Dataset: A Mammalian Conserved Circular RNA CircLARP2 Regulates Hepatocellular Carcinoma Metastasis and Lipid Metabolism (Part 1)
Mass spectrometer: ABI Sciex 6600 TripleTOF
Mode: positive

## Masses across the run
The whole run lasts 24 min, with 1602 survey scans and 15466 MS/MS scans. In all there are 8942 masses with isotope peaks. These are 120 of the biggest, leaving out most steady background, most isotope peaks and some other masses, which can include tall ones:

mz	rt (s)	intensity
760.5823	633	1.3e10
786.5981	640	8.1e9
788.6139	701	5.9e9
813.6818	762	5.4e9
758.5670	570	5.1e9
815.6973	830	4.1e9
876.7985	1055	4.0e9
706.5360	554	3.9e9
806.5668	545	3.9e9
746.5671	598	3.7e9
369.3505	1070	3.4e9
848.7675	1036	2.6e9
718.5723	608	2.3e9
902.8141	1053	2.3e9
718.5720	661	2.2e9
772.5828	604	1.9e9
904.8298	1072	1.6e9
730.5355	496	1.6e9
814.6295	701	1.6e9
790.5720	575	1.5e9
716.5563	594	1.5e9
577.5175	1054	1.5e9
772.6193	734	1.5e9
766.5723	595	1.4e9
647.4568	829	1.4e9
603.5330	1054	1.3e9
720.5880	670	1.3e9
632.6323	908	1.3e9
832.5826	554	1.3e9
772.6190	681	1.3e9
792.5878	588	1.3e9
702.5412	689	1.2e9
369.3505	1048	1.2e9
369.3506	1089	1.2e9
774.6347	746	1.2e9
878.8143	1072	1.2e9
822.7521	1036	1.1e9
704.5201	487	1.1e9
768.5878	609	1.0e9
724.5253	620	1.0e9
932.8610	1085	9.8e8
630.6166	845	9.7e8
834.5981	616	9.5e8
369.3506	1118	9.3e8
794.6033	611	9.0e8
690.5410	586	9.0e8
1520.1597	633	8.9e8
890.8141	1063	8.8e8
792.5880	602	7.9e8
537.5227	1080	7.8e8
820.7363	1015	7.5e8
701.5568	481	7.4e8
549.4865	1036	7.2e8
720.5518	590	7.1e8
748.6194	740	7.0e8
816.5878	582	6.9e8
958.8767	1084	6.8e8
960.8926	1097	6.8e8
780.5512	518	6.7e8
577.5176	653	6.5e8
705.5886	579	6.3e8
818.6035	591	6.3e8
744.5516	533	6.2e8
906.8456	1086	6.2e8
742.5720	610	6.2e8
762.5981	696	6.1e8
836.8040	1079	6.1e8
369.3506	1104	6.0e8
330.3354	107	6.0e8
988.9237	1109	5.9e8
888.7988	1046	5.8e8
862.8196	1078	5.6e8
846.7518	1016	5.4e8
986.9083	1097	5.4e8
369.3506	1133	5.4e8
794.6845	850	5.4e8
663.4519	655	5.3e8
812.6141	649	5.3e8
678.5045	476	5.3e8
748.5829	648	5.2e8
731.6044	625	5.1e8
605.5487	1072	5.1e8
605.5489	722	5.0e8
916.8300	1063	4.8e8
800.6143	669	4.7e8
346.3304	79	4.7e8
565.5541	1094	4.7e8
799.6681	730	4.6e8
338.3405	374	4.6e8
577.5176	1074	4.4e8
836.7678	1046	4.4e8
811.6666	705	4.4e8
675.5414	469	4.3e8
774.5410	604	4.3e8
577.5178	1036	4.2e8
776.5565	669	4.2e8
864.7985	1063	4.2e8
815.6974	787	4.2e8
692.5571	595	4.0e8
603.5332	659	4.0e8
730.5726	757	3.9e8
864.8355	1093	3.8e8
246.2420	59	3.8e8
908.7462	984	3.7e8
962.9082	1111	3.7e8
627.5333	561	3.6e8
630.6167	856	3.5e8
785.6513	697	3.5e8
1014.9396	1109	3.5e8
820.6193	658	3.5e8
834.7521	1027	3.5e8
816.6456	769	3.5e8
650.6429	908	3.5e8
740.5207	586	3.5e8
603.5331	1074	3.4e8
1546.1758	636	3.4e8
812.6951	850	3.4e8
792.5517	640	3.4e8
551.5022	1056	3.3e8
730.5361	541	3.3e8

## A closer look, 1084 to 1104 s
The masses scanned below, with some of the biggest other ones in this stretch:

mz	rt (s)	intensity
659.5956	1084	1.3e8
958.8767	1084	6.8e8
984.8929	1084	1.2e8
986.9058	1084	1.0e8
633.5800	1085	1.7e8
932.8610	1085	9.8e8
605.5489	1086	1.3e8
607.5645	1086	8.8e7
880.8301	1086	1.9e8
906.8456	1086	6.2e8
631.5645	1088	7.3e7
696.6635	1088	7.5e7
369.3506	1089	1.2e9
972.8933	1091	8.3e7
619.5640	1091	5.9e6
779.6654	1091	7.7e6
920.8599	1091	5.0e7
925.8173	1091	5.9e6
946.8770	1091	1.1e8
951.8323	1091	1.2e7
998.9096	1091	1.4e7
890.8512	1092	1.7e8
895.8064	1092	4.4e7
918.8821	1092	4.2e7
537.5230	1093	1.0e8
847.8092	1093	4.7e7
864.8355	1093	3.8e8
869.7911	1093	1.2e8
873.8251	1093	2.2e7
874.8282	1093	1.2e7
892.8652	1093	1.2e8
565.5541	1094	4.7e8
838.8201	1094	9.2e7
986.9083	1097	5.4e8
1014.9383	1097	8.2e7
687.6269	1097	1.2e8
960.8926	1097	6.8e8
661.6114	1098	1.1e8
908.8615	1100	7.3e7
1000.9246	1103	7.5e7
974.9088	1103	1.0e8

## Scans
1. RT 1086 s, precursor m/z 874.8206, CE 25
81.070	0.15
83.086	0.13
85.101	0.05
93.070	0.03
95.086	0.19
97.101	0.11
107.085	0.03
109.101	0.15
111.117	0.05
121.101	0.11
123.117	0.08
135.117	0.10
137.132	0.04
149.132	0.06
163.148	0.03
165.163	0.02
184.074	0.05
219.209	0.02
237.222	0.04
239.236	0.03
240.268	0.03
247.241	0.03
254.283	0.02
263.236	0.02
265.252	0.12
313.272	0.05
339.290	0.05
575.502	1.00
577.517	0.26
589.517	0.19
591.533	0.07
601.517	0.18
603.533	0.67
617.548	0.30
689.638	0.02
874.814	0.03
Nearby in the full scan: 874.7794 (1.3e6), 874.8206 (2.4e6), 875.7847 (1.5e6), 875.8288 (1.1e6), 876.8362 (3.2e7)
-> Ion formula probably C56H108NO5+.
Annotated peaks:
  m/z 81.070 C6H9+
  m/z 83.086 C6H11+
  m/z 85.101 C6H13+
  m/z 95.086 C7H11+
  m/z 97.101 C7H13+
  m/z 109.101 C8H13+
  m/z 111.117 C8H15+
  m/z 121.101 C9H13+
  m/z 123.117 C9H15+
  m/z 135.117 C10H15+
  m/z 137.132 C10H17+
  m/z 149.132 C11H17+
  m/z 265.252 C18H33O+
  m/z 339.290 C21H39O3+
  m/z 575.502 C37H67O4+
  m/z 591.533 C38H71O4+
  m/z 603.533 C39H71O4+
  m/z 874.814 precursor

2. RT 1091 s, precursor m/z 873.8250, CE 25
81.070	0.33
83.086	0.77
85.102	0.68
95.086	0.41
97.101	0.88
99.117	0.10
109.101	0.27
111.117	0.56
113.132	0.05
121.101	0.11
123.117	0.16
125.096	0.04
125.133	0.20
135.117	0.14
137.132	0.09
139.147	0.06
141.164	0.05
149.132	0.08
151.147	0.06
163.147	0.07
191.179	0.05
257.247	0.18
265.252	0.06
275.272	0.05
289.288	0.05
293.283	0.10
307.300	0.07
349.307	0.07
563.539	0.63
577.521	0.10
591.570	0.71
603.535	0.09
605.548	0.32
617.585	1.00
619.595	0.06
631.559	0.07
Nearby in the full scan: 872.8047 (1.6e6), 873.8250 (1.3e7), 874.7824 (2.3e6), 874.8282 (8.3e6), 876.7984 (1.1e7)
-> The ion is C57H109O5+. Estimated probability 0.97. Class: Glycerolipids.
Annotated peaks:
  m/z 81.070 C6H9+
  m/z 83.086 C6H11+
  m/z 85.102 C6H13+
  m/z 95.086 C7H11+
  m/z 97.101 C7H13+
  m/z 99.117 C7H15+
  m/z 109.101 C8H13+
  m/z 111.117 C8H15+
  m/z 113.132 C8H17+
  m/z 121.101 C9H13+
  m/z 123.117 C9H15+
  m/z 125.096 C8H13O+
  m/z 125.133 C9H17+
  m/z 135.117 C10H15+
  m/z 137.132 C10H17+
  m/z 139.147 C10H19+
  m/z 141.164 C10H21+
  m/z 149.132 C11H17+
  m/z 151.147 C11H19+
  m/z 163.147 C12H19+
  m/z 191.179 C14H23+
  m/z 257.247 C16H33O2+
  m/z 265.252 C18H33O+
  m/z 293.283 C20H37O+
  m/z 307.300 C21H39O+
  m/z 563.539 C37H71O3+
  m/z 577.521 C37H69O4+
  m/z 591.570 C39H75O3+
  m/z 603.535 C39H71O4+

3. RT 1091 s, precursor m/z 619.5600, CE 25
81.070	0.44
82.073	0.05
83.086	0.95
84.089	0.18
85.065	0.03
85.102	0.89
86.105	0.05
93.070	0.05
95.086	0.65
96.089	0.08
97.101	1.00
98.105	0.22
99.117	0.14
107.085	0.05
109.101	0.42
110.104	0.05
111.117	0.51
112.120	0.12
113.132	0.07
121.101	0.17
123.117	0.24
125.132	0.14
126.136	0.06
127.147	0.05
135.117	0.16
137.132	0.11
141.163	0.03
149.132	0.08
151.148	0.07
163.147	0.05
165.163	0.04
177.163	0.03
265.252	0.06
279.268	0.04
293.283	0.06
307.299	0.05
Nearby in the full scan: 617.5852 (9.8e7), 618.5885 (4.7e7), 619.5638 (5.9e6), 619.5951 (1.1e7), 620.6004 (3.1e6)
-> Fragments with one fitting formula: 151.148 C11H19+, 149.132 C11H17+, 137.132 C10H17+, 135.117 C10H15+, 125.132 C9H17+, 123.117 C9H15+, 121.101 C9H13+, 113.132 C8H17+, 111.117 C8H15+, 109.101 C8H13+, 99.117 C7H15+, 97.101 C7H13+, 95.086 C7H11+, 93.070 C7H9+, 85.102 C6H13+, 83.086 C6H11+, 81.070 C6H9+. Candidate ion formulas, none certain: C35H75N2O6+, score 0.23. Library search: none. The spectrum may be mixed.

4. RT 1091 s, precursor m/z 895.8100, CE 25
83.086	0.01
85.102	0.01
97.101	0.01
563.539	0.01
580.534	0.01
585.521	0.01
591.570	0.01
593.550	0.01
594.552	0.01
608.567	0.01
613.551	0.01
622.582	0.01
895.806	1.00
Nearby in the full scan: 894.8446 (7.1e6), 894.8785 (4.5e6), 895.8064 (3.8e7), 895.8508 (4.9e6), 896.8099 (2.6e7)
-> Appears at about the same time as scan 2, and together they fit one molecule, C57H108O5, as [M+H]+ there and [M+Na]+ here. The ion is then C57H108NaO5+.
Annotated peaks:
  m/z 83.086 C6H11+
  m/z 85.102 C6H13+
  m/z 97.101 C7H13+
  m/z 585.521 C37H70NaO3+
  m/z 593.550 C38H73O4+
  m/z 895.806 precursor

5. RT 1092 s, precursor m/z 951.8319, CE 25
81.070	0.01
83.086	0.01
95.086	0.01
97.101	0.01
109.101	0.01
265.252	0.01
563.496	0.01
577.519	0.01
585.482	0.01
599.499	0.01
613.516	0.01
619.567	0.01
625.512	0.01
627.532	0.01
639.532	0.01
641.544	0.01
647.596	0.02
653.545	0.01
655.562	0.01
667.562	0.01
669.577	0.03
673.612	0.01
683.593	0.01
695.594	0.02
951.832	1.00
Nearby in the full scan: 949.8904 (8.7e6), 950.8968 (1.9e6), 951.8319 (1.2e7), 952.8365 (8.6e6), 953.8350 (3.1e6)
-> Ion formula probably C60H112NaO6+. Estimated probability 0.80. Class: Glycerolipids.
Annotated peaks:
  m/z 81.070 C6H9+
  m/z 83.086 C6H11+
  m/z 95.086 C7H11+
  m/z 97.101 C7H13+
  m/z 109.101 C8H13+
  m/z 265.252 C18H33O+
  m/z 613.516 C38H70NaO4+
  m/z 619.567 C40H75O4+
  m/z 627.532 C39H72NaO4+
  m/z 639.532 C40H72NaO4+
  m/z 655.562 C41H76NaO4+
  m/z 667.562 C42H76NaO4+
  m/z 683.593 C43H80NaO4+
  m/z 695.594 C44H80NaO4+
  m/z 951.832 precursor

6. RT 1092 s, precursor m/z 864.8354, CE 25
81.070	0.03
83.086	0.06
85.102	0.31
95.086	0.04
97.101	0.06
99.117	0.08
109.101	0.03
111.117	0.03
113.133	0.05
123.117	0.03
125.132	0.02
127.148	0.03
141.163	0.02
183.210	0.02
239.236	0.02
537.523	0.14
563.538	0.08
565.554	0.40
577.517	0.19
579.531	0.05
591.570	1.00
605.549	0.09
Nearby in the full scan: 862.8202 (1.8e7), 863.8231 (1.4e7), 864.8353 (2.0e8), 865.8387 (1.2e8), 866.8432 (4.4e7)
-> C55H110NO5+; most likely C55H106O5 as [M+NH4]+. No structure assigned. Estimated probability 0.99. Class: Glycerolipids.
Annotated peaks:
  m/z 83.086 C6H11+
  m/z 85.102 C6H13+
  m/z 95.086 C7H11+
  m/z 97.101 C7H13+
  m/z 99.117 C7H15+
  m/z 113.133 C8H17+
  m/z 537.523 C35H69O3+
  m/z 565.554 C37H73O3+
  m/z 591.570 C39H75O3+

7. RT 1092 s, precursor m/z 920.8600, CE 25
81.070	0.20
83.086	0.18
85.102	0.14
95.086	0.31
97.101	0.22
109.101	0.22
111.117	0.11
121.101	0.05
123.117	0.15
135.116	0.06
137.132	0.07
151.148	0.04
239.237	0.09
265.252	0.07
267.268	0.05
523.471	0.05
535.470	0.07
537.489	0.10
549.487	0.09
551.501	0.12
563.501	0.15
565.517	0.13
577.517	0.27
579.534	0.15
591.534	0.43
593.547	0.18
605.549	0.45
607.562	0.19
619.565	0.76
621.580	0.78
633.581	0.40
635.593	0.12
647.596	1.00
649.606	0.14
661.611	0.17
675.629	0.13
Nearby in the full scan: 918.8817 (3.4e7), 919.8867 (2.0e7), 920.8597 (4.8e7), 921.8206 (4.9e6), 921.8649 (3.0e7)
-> triacylglycerol; TG 55:1; C58H110O6; [M+NH4]+. Only the total of carbons and double bonds is known.
Annotated peaks:
  m/z 81.070 C6H9+
  m/z 83.086 C6H11+
  m/z 85.102 C6H13+
  m/z 95.086 C7H11+
  m/z 97.101 C7H13+
  m/z 109.101 C8H13+
  m/z 111.117 C8H15+
  m/z 121.101 C9H13+
  m/z 123.117 C9H15+
  m/z 135.116 C10H15+
  m/z 137.132 C10H17+
  m/z 151.148 C11H19+
  m/z 239.237 C16H31O+
  m/z 265.252 C18H33O+
  m/z 267.268 C18H35O+
  m/z 523.471 C33H63O4+
  m/z 537.489 C34H65O4+
  m/z 549.487 C35H65O4+
  m/z 579.534 C37H71O4+
  m/z 591.534 C38H71O4+
  m/z 605.549 C39H73O4+
  m/z 619.565 C40H75O4+
  m/z 633.581 C41H77O4+
  m/z 647.596 C42H79O4+
  m/z 661.611 C43H81O4+
  m/z 675.629 C44H83O4+

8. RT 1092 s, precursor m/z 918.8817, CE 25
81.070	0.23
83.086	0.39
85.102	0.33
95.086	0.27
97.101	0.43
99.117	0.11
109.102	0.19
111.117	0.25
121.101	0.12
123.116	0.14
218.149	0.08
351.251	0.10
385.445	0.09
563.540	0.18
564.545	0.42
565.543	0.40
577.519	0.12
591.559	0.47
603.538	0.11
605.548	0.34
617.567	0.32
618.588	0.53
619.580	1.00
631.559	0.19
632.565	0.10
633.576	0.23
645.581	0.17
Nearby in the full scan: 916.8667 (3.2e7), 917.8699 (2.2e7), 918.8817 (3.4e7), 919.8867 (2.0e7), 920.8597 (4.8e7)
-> Ion formula probably C59H116NO5+. Estimated probability 0.58.
Annotated peaks:
  m/z 81.070 C6H9+
  m/z 83.086 C6H11+
  m/z 85.102 C6H13+
  m/z 95.086 C7H11+
  m/z 97.101 C7H13+
  m/z 99.117 C7H15+
  m/z 109.102 C8H13+
  m/z 111.117 C8H15+
  m/z 121.101 C9H13+
  m/z 123.116 C9H15+
  m/z 563.540 C37H71O3+
  m/z 577.519 C37H69O4+

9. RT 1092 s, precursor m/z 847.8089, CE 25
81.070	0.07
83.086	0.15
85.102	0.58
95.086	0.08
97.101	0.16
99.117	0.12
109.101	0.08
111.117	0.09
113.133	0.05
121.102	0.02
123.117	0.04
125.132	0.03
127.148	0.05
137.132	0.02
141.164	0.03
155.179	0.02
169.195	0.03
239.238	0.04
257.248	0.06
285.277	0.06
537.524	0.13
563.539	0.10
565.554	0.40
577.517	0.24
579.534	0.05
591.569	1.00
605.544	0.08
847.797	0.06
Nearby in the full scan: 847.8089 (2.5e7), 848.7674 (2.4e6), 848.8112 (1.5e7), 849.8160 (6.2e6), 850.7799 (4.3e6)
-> Comes out with scan 6, and the two masses fit one molecule, C55H106O5, as [M+NH4]+ there and [M+H]+ here. So this ion is probably C55H107O5+.
Annotated peaks:
  m/z 81.070 C6H9+
  m/z 83.086 C6H11+
  m/z 85.102 C6H13+
  m/z 95.086 C7H11+
  m/z 97.101 C7H13+
  m/z 99.117 C7H15+
  m/z 109.101 C8H13+
  m/z 111.117 C8H15+
  m/z 113.133 C8H17+
  m/z 127.148 C9H19+
  m/z 257.248 C16H33O2+
  m/z 537.524 C35H69O3+
  m/z 563.539 C37H71O3+
  m/z 579.534 C37H71O4+
  m/z 591.569 C39H75O3+

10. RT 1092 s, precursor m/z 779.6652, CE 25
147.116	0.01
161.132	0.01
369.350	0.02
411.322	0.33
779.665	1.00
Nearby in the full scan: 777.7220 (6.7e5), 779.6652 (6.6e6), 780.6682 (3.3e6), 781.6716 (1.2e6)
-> Probably CE 26:4, C53H88O2, as [M+Na]+. This ion alone may not settle the call. Estimated probability 0.80.
Annotated peaks:
  m/z 411.322 C26H44NaO2+
  m/z 779.665 precursor

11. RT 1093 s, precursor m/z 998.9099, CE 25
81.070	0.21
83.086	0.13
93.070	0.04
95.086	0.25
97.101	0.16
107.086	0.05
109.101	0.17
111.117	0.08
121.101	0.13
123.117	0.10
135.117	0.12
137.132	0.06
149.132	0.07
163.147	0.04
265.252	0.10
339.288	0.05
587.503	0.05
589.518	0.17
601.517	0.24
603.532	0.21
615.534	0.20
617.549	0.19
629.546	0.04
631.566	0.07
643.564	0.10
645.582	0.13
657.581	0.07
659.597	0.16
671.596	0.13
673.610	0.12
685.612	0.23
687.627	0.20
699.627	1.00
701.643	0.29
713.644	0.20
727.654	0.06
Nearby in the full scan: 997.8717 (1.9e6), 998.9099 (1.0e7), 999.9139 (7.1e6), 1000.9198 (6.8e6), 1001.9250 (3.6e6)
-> Level 3: TG 61:4 | C64H116O6 | [M+NH4]+.
Annotated peaks:
  m/z 81.070 C6H9+
  m/z 83.086 C6H11+
  m/z 93.070 C7H9+
  m/z 95.086 C7H11+
  m/z 97.101 C7H13+
  m/z 107.086 C8H11+
  m/z 109.101 C8H13+
  m/z 111.117 C8H15+
  m/z 121.101 C9H13+
  m/z 123.117 C9H15+
  m/z 135.117 C10H15+
  m/z 137.132 C10H17+
  m/z 149.132 C11H17+
  m/z 163.147 C12H19+
  m/z 265.252 C18H33O+
  m/z 339.288 C21H39O3+
  m/z 587.503 C38H67O4+
  m/z 589.518 C38H69O4+
  m/z 615.534 C40H71O4+
  m/z 617.549 C40H73O4+
  m/z 631.566 C41H75O4+
  m/z 645.582 C42H77O4+
  m/z 657.581 C43H77O4+
  m/z 659.597 C43H79O4+
  m/z 671.596 C44H79O4+
  m/z 685.612 C45H81O4+
  m/z 699.627 C46H83O4+
  m/z 701.643 C46H85O4+
  m/z 713.644 C47H85O4+

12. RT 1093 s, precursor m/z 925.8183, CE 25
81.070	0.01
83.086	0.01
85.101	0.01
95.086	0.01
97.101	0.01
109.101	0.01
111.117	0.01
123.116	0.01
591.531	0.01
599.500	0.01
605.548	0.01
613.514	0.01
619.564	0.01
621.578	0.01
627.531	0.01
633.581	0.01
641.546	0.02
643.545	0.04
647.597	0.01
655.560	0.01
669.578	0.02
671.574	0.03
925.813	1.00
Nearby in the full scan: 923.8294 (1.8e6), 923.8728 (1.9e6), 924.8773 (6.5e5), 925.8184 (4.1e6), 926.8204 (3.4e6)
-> Comes out with scan 7, and the two masses fit one molecule, C58H110O6, as [M+NH4]+ there and [M+Na]+ here. Going by this scan only: Fragments with one fitting formula: 123.116 C9H15+, 111.117 C8H15+, 109.101 C8H13+, 97.101 C7H13+, 95.086 C7H11+, 85.101 C6H13+, 83.086 C6H11+, 81.070 C6H9+. Formula: undetermined. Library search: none.

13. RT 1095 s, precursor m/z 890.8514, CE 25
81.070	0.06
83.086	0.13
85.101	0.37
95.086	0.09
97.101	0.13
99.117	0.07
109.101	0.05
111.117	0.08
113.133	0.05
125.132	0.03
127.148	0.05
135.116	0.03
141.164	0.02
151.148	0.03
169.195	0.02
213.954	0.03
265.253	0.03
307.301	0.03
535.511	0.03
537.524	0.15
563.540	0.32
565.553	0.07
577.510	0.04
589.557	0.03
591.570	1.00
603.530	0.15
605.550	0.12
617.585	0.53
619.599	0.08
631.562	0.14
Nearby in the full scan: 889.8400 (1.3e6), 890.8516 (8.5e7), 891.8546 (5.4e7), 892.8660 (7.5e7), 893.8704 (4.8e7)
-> Elutes with scan 2, and the two masses fit one molecule, C57H108O5, as [M+H]+ there and [M+NH4]+ here. So this ion is probably C57H112NO5+.
Annotated peaks:
  m/z 81.070 C6H9+
  m/z 83.086 C6H11+
  m/z 85.101 C6H13+
  m/z 95.086 C7H11+
  m/z 97.101 C7H13+
  m/z 99.117 C7H15+
  m/z 109.101 C8H13+
  m/z 111.117 C8H15+
  m/z 113.133 C8H17+
  m/z 127.148 C9H19+
  m/z 537.524 C35H69O3+
  m/z 563.540 C37H71O3+
  m/z 591.570 C39H75O3+
  m/z 605.550 C39H73O4+
  m/z 617.585 C41H77O3+

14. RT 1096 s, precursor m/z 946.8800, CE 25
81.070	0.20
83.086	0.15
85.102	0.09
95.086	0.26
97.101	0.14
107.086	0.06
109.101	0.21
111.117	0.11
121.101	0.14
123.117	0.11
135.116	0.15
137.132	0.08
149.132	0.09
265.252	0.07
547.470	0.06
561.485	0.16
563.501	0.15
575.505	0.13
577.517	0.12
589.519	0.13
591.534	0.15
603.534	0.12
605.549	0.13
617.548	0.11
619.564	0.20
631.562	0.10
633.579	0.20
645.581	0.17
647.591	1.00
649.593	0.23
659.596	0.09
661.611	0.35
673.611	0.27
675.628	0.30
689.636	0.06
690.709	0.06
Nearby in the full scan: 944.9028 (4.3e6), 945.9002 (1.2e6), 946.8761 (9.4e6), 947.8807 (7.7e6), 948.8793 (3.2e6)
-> triacylglycerol; TG 57:2; C60H112O6; [M+NH4]+.
Annotated peaks:
  m/z 81.070 C6H9+
  m/z 83.086 C6H11+
  m/z 85.102 C6H13+
  m/z 95.086 C7H11+
  m/z 97.101 C7H13+
  m/z 107.086 C8H11+
  m/z 109.101 C8H13+
  m/z 111.117 C8H15+
  m/z 121.101 C9H13+
  m/z 123.117 C9H15+
  m/z 135.116 C10H15+
  m/z 137.132 C10H17+
  m/z 149.132 C11H17+
  m/z 575.505 C37H67O4+
  m/z 589.519 C38H69O4+
  m/z 591.534 C38H71O4+
  m/z 603.534 C39H71O4+
  m/z 605.549 C39H73O4+
  m/z 645.581 C42H77O4+
  m/z 659.596 C43H79O4+
  m/z 675.628 C44H83O4+

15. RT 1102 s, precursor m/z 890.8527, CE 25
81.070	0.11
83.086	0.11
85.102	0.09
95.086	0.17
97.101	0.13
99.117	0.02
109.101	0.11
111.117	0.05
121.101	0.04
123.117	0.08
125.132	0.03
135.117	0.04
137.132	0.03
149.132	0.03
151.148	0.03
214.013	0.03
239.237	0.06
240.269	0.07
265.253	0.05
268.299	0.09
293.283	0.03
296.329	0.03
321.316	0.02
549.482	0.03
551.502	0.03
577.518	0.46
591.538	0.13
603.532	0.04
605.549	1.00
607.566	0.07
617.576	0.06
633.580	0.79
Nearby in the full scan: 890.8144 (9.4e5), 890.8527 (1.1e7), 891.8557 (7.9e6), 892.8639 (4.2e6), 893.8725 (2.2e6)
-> Comes out with scan 2, and together they fit one molecule, C57H108O5, as [M+H]+ there and [M+NH4]+ here. That would make the ion C57H112NO5+.
Annotated peaks:
  m/z 81.070 C6H9+
  m/z 83.086 C6H11+
  m/z 85.102 C6H13+
  m/z 95.086 C7H11+
  m/z 97.101 C7H13+
  m/z 109.101 C8H13+
  m/z 111.117 C8H15+
  m/z 123.117 C9H15+
  m/z 135.117 C10H15+
  m/z 239.237 C16H31O+
  m/z 240.269 C16H34N+
  m/z 265.253 C18H33O+
  m/z 577.518 C37H69O4+
  m/z 605.549 C39H73O4+
  m/z 607.566 C39H75O4+
  m/z 633.580 C41H77O4+

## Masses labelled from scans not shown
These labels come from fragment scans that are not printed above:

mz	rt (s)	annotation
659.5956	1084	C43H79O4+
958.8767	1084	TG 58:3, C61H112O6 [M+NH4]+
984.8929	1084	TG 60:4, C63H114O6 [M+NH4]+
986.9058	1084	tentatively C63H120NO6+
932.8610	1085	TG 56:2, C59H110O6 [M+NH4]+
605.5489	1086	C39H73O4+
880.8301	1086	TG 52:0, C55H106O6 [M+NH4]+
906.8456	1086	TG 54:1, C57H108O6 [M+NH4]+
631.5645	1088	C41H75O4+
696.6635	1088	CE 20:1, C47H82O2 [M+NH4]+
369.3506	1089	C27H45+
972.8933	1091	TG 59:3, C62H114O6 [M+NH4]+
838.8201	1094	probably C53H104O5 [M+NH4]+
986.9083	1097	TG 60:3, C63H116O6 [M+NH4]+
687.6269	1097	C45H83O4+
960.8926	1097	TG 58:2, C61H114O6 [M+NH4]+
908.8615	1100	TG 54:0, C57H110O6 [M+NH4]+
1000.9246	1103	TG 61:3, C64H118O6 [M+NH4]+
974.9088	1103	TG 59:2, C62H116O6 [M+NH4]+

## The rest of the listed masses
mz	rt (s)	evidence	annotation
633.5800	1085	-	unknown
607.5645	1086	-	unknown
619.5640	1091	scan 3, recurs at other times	unknown (perhaps background, or a peak's tail)
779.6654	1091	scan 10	likely CE 26:4, C53H88O2 [M+Na]+
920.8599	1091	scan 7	TG 55:1, C58H110O6 [M+NH4]+
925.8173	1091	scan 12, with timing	probably [M+Na]+ of the molecule that gives 920.8599 (TG 55:1)
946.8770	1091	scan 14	TG 57:2, C60H112O6 [M+NH4]+
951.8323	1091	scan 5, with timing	probably [M+Na]+ of the molecule that gives 946.8770 (TG 57:2)
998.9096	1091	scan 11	TG 61:4, C64H116O6 [M+NH4]+
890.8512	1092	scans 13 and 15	tentatively C57H112NO5+, which with 873.8251 and 895.8064 fits [M+NH4]+ of C57H108O5
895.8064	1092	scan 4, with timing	probably [M+Na]+ of the molecule that gives 890.8512 (tentatively C57H108O5)
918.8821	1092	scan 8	tentatively C59H116NO5+
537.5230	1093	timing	probably an in-source fragment of the molecule that gives 864.8355 (C55H106O5)
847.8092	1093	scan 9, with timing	probably [M+H]+ of the molecule that gives 864.8355 (C55H106O5)
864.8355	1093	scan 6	probably C55H106O5 [M+NH4]+
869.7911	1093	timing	probably [M+Na]+ of the molecule that gives 864.8355 (C55H106O5)
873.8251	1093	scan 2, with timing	probably [M+H]+ of the molecule that gives 890.8512 (tentatively C57H108O5)
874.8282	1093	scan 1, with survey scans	probably an isotope peak of 873.8251, and not the ion that its scan alone suggests
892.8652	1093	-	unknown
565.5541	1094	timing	probably an in-source fragment of the molecule that gives 864.8355 (C55H106O5)
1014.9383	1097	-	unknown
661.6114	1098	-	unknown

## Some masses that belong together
- At 1091 s, 2 masses probably come from one molecule, TG 57:2 (C60H112O6): 946.8770 [M+NH4]+ and 951.8323 [M+Na]+.
- At 1091 s, 2 masses probably come from one molecule, TG 55:1 (C58H110O6): 920.8599 [M+NH4]+ and 925.8173 [M+Na]+.
- At 1092 s, 3 masses probably come from one molecule, C57H108O5: 890.8512 [M+NH4]+, 873.8251 [M+H]+ and 895.8064 [M+Na]+.
- At 1093 s, 5 masses probably come from one molecule, C55H106O5: 864.8355 [M+NH4]+, 847.8092 [M+H]+, 869.7911 [M+Na]+, 537.5230 fragment and 565.5541 fragment.